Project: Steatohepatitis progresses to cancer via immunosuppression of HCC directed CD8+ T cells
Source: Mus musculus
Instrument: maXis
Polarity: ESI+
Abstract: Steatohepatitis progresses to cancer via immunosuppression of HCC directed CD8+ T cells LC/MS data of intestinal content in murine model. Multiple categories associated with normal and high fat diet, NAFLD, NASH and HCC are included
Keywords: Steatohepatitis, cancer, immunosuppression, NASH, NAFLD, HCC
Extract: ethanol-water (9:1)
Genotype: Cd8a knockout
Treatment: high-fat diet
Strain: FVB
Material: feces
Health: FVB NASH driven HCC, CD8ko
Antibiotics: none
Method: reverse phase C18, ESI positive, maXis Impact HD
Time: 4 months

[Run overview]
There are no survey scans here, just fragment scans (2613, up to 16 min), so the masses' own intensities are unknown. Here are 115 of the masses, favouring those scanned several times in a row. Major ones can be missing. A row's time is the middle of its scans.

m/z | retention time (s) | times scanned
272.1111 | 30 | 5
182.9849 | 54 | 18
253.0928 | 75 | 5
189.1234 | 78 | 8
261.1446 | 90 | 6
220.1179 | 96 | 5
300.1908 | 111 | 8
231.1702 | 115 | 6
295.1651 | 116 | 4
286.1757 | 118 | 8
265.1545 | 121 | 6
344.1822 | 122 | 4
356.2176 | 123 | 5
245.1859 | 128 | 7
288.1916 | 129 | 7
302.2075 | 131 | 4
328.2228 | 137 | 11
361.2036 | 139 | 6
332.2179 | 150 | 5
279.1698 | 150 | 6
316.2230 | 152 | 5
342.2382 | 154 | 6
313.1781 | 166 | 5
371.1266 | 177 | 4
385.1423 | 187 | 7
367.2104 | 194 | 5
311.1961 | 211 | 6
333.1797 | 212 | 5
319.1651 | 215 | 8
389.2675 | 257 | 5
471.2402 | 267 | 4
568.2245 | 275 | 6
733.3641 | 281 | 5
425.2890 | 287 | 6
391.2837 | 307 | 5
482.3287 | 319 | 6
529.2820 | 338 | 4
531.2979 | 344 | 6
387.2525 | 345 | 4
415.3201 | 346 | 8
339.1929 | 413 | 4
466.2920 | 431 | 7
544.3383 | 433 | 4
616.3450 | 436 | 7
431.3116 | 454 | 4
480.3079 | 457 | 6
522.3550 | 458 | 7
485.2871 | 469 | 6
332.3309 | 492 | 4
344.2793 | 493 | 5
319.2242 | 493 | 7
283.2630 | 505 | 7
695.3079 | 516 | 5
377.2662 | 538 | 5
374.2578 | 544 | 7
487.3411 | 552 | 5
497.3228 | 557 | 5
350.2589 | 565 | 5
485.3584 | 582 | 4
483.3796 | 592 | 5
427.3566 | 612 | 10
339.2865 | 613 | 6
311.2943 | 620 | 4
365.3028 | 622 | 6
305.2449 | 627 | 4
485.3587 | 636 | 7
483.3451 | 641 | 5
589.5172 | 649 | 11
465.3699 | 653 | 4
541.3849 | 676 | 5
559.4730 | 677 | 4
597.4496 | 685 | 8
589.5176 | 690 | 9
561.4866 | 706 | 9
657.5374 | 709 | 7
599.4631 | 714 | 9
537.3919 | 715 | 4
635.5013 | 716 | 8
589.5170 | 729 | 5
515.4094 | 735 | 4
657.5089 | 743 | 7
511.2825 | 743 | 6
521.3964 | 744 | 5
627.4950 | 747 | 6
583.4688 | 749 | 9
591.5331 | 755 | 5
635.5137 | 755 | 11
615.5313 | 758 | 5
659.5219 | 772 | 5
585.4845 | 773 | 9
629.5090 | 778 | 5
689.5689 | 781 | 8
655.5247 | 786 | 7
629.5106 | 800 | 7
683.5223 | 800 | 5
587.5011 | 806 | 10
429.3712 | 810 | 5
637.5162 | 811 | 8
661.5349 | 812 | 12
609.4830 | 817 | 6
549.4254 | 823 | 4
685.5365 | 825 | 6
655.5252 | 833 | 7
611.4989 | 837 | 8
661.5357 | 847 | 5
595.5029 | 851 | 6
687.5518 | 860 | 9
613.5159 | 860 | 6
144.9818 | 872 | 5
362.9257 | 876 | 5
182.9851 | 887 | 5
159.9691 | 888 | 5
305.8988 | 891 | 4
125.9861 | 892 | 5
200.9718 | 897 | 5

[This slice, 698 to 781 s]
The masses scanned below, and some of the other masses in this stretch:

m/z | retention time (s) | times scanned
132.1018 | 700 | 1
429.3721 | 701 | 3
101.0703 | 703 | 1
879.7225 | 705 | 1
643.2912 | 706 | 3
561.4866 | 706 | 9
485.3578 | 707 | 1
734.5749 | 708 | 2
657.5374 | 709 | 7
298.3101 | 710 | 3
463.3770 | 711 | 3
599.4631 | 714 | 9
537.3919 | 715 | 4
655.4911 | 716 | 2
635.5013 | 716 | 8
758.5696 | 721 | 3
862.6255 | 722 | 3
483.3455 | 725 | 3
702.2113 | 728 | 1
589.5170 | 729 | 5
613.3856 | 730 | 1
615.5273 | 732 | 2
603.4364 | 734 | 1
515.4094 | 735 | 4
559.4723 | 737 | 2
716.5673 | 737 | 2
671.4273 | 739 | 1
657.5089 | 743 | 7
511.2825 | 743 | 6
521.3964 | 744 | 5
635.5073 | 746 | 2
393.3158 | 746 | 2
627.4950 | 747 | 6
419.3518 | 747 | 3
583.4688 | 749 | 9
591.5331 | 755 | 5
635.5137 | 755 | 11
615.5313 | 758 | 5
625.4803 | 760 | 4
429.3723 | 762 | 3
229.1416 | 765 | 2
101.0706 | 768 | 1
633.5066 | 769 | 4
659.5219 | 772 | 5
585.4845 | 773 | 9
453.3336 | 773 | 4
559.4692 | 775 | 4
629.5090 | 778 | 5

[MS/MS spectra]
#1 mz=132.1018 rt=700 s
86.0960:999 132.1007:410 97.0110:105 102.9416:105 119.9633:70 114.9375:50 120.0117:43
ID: [M+H]+ of C6H13NO2; a weak lead is Leucine, CC(C)CC(N)C(=O)O or something close to it. Likely class: Carboxylic acids and derivatives.
Fragment ions:
- 132.1007 C6H14NO2+ precursor
- 86.0960 C5H12N+ (CH2O2 lost)

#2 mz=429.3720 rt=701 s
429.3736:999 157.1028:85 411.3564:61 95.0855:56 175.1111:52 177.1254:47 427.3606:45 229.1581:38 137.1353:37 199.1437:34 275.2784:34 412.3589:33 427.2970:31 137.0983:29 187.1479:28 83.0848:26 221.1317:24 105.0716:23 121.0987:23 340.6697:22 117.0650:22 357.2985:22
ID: Ion formula probably C29H49O2+.

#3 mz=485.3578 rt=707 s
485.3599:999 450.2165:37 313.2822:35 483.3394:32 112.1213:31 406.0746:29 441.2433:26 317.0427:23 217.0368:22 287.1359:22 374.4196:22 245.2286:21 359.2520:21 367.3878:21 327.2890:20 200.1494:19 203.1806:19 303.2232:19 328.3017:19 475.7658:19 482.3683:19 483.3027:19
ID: Ion formula probably C29H50NaO4+. Another ion of the same compound would help confirm this.

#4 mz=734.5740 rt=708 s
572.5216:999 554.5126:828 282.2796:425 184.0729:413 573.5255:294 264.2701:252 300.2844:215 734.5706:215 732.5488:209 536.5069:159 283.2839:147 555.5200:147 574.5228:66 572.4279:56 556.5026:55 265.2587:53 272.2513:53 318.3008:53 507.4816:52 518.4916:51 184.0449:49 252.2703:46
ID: Neutral losses: C6H10O5 to 572.5216, C6H12O6 to 554.5126.

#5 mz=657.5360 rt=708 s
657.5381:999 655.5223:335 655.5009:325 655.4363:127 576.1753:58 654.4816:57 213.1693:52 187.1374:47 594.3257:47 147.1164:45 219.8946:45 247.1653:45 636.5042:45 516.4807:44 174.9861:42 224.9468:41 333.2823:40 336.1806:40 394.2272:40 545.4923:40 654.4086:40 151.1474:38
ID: Fragments with one fitting formula: 147.1164 C11H15+.

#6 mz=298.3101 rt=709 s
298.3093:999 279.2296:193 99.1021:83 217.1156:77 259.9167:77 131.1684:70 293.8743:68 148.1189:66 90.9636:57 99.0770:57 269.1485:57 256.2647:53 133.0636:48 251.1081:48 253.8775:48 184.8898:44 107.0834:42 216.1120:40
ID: Ion formula probably C19H40NO+.

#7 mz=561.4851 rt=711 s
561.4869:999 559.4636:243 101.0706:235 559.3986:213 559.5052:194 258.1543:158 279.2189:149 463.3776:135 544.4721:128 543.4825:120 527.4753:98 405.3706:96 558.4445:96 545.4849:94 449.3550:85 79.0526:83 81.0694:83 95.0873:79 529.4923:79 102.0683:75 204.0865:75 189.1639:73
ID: Ion formula probably C36H65O4+. A better scan would help confirm this.

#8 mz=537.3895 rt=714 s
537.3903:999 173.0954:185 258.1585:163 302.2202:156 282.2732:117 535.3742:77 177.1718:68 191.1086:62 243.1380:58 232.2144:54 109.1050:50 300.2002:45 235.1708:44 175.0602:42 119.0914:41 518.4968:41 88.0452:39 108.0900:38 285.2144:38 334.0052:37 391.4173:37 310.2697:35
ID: Ion formula probably C33H54NaO4+. Another ion of the same compound would help confirm this.

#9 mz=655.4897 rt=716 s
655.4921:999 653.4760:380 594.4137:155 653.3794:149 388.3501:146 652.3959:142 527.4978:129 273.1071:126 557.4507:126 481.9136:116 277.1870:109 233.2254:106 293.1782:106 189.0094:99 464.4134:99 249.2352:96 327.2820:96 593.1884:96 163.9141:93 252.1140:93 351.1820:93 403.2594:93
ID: Ion formula probably C39H68NaO6+. Another ion of the same compound would help confirm this.

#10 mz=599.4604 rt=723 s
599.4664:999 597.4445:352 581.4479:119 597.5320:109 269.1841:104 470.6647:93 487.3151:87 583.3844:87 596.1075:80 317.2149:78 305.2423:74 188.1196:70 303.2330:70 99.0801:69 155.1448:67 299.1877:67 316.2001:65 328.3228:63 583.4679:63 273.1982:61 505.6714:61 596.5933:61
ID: Fragments with one fitting formula: 99.0801 C6H11O+.

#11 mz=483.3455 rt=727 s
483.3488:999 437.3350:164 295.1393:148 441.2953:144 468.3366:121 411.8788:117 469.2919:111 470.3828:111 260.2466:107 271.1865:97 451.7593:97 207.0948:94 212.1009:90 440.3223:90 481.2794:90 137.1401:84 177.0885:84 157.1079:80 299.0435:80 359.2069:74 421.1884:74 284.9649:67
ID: Ion formula probably C31H47O4+. A better scan would help confirm this.

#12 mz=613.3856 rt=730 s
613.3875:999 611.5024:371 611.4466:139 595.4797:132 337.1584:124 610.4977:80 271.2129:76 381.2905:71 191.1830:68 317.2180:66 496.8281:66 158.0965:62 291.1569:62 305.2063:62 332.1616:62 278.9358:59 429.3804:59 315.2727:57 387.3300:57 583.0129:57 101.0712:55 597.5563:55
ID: Fragments with one fitting formula: 158.0965 C11H12N+, 101.0712 C4H9N2O+.

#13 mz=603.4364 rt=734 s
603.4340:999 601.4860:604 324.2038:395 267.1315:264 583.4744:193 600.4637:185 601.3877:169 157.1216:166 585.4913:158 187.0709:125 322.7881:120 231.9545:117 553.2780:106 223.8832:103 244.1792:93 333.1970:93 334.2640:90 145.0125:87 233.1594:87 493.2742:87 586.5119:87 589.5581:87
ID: No annotation.

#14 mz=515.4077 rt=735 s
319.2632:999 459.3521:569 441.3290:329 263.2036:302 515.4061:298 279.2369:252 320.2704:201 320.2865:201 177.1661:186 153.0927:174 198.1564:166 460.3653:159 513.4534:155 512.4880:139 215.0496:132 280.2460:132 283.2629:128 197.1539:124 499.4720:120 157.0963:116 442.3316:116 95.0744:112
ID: Ion formula probably C33H55O4+. A better scan would help confirm this. Much of the strong signal is not assigned to this ion.

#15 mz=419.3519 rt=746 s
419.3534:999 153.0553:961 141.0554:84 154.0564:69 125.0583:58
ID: Ion formula probably C27H47O3+. A better scan would help confirm this.
Fragment ions:
- 419.3534 C27H47O3+ precursor
- 153.0553 C8H9O3+
- 141.0554 C7H9O3+

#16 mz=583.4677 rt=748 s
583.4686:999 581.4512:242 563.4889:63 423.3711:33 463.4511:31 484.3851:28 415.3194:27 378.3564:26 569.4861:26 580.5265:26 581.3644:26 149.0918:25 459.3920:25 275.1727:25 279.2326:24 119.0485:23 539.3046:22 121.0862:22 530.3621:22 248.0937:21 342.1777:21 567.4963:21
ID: Ion formula probably C36H64NaO4+. Another ion of the same compound would help confirm this.

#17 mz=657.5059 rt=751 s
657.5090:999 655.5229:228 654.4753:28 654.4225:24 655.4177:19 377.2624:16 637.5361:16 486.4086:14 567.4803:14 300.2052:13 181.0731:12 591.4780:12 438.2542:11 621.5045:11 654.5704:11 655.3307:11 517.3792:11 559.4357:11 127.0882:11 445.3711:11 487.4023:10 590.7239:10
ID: Ion formula probably C39H70NaO6+. A better scan would help confirm this.

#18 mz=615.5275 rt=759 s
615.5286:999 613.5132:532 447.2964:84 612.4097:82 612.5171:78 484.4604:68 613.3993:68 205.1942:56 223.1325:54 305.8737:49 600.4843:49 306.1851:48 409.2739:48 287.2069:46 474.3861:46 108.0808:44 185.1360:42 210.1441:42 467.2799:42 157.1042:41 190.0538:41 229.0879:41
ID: Fragments with one fitting formula: 108.0808 C7H10N+.

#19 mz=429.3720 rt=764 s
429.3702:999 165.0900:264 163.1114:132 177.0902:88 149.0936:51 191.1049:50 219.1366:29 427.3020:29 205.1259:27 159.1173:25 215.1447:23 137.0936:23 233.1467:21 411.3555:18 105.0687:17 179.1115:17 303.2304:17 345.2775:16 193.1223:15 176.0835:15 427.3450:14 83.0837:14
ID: Composition C29H49O2+; not identified further. A better scan would help confirm this.
Fragment ions:
- 429.3702 C29H49O2+ precursor
- 345.2775 C23H37O2+ (C6H12 lost)
- 193.1223 C12H17O2+
- 177.0902 C11H13O2+
- 165.0900 C10H13O2+
- 163.1114 C11H15O+
- 159.1173 C12H15+

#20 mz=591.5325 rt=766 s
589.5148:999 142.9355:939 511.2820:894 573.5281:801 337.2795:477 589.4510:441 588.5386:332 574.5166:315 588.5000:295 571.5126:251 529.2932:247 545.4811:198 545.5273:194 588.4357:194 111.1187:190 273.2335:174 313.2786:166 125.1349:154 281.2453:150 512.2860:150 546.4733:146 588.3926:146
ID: Composition C38H71O4+; not identified further. A better scan would help confirm this. Much of the strong signal is not assigned to this ion.

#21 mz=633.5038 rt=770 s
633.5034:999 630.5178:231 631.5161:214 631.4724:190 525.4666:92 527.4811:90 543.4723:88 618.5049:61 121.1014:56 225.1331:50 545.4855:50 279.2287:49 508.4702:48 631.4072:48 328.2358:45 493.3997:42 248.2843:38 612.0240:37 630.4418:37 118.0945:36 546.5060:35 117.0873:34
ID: Ion formula probably C37H70NaO6+. Another ion of the same compound would help confirm this.

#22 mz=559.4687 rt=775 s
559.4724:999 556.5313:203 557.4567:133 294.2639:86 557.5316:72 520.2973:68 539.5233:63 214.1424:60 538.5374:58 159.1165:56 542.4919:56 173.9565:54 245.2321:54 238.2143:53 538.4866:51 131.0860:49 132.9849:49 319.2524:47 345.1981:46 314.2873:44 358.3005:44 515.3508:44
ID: Ion formula probably C36H63O4+. A better scan would help confirm this.

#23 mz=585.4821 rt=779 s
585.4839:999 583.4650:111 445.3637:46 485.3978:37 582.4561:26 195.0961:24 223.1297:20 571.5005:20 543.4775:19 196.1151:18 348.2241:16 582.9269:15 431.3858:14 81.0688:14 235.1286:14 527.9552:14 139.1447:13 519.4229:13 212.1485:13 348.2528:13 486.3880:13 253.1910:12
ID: Ion formula probably C36H66NaO4+. Another ion of the same compound would help confirm this.

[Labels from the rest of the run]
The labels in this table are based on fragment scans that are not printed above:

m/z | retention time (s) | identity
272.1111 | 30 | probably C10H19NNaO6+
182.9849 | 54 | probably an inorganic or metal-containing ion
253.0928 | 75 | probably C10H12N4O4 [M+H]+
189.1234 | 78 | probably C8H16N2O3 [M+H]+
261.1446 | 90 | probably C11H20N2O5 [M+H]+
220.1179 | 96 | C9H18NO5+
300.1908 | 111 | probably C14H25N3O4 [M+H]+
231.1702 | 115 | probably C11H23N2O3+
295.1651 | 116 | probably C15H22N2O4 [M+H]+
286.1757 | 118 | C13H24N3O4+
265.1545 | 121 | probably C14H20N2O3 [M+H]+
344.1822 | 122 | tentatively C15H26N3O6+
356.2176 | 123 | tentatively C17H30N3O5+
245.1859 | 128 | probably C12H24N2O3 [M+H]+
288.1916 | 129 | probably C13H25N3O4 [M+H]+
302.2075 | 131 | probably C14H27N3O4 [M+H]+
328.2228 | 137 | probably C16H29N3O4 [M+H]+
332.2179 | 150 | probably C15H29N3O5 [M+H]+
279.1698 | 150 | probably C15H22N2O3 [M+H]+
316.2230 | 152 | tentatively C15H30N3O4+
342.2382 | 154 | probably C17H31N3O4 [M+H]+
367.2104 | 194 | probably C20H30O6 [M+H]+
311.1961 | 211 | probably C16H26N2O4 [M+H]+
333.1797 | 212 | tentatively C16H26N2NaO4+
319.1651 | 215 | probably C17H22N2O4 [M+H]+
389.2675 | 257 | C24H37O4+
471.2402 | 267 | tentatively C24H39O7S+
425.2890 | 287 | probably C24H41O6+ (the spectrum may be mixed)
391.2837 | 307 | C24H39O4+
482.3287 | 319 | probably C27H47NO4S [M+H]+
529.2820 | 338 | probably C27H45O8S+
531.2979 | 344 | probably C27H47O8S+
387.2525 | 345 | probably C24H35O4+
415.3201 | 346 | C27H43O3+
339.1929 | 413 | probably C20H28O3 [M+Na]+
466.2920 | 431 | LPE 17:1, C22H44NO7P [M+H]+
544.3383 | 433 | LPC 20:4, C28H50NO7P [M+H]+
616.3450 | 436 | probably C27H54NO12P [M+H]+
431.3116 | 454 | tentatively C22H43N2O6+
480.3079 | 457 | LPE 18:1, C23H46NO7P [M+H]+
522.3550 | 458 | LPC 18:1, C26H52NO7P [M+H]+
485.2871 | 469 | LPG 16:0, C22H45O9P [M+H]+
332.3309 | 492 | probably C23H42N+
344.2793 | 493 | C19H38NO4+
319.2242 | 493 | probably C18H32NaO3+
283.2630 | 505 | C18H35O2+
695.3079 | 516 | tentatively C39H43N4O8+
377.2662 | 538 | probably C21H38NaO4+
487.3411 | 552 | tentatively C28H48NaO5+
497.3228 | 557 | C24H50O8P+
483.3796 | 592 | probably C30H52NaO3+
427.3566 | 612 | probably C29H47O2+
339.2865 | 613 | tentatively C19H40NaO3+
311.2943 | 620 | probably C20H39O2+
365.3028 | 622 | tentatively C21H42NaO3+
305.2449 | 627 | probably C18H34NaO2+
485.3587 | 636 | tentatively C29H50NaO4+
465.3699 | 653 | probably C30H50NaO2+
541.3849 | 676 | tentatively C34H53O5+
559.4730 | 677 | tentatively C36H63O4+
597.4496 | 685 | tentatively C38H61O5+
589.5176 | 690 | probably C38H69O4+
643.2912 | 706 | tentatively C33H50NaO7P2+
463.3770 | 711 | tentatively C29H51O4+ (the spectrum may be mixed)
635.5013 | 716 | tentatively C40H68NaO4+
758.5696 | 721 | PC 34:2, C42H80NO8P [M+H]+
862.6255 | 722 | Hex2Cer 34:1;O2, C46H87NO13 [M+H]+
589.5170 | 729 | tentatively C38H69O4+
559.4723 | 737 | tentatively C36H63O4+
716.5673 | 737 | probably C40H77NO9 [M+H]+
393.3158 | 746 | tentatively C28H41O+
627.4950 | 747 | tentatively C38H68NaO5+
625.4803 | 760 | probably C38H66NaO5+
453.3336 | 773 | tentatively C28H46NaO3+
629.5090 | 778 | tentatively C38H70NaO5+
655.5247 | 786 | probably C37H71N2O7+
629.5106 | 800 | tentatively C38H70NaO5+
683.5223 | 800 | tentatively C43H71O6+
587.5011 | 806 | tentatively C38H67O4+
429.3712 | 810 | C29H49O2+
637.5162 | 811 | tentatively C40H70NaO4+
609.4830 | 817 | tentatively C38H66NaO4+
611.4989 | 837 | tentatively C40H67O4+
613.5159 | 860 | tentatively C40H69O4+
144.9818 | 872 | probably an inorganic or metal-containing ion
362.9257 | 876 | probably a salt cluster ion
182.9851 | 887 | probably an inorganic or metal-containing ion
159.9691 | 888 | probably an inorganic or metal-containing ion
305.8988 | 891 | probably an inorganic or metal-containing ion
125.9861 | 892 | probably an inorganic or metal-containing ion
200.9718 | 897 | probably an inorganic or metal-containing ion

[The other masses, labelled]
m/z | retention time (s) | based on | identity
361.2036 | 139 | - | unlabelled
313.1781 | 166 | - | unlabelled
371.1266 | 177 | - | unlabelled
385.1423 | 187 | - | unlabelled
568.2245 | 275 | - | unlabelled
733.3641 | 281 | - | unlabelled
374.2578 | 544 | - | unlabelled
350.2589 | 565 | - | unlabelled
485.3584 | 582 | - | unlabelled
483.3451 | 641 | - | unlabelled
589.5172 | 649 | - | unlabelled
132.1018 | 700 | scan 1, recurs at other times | tentatively Leucine or an isomer, C6H13NO2 [M+H]+ (perhaps background, or a peak's tail)
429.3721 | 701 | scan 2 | tentatively C29H49O2+
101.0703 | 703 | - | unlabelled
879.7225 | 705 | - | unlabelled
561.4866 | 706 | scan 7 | tentatively C36H65O4+
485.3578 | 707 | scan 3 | tentatively C29H50NaO4+
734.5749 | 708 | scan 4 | unlabelled
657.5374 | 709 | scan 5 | unlabelled
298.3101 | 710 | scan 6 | tentatively C19H40NO+
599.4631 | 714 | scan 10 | unlabelled
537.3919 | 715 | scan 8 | tentatively C33H54NaO4+
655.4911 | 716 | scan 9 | tentatively C39H68NaO6+
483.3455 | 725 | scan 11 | tentatively C31H47O4+
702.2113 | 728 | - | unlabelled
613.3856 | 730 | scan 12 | unlabelled
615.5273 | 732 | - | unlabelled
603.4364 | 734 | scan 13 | unlabelled
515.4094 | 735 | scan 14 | tentatively C33H55O4+ (the spectrum may be mixed)
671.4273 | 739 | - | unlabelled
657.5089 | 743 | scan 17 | tentatively C39H70NaO6+
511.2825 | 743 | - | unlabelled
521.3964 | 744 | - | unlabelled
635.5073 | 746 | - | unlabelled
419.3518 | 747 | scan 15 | tentatively C27H47O3+
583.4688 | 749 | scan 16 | tentatively C36H64NaO4+
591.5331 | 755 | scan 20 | probably C38H71O4+ (the spectrum may be mixed)
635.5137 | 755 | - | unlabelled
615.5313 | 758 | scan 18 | unlabelled
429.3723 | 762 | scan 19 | probably C29H49O2+
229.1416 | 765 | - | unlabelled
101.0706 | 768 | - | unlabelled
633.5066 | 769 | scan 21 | tentatively C37H70NaO6+
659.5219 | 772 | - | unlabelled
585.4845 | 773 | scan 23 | tentatively C36H66NaO4+
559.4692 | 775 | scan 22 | tentatively C36H63O4+
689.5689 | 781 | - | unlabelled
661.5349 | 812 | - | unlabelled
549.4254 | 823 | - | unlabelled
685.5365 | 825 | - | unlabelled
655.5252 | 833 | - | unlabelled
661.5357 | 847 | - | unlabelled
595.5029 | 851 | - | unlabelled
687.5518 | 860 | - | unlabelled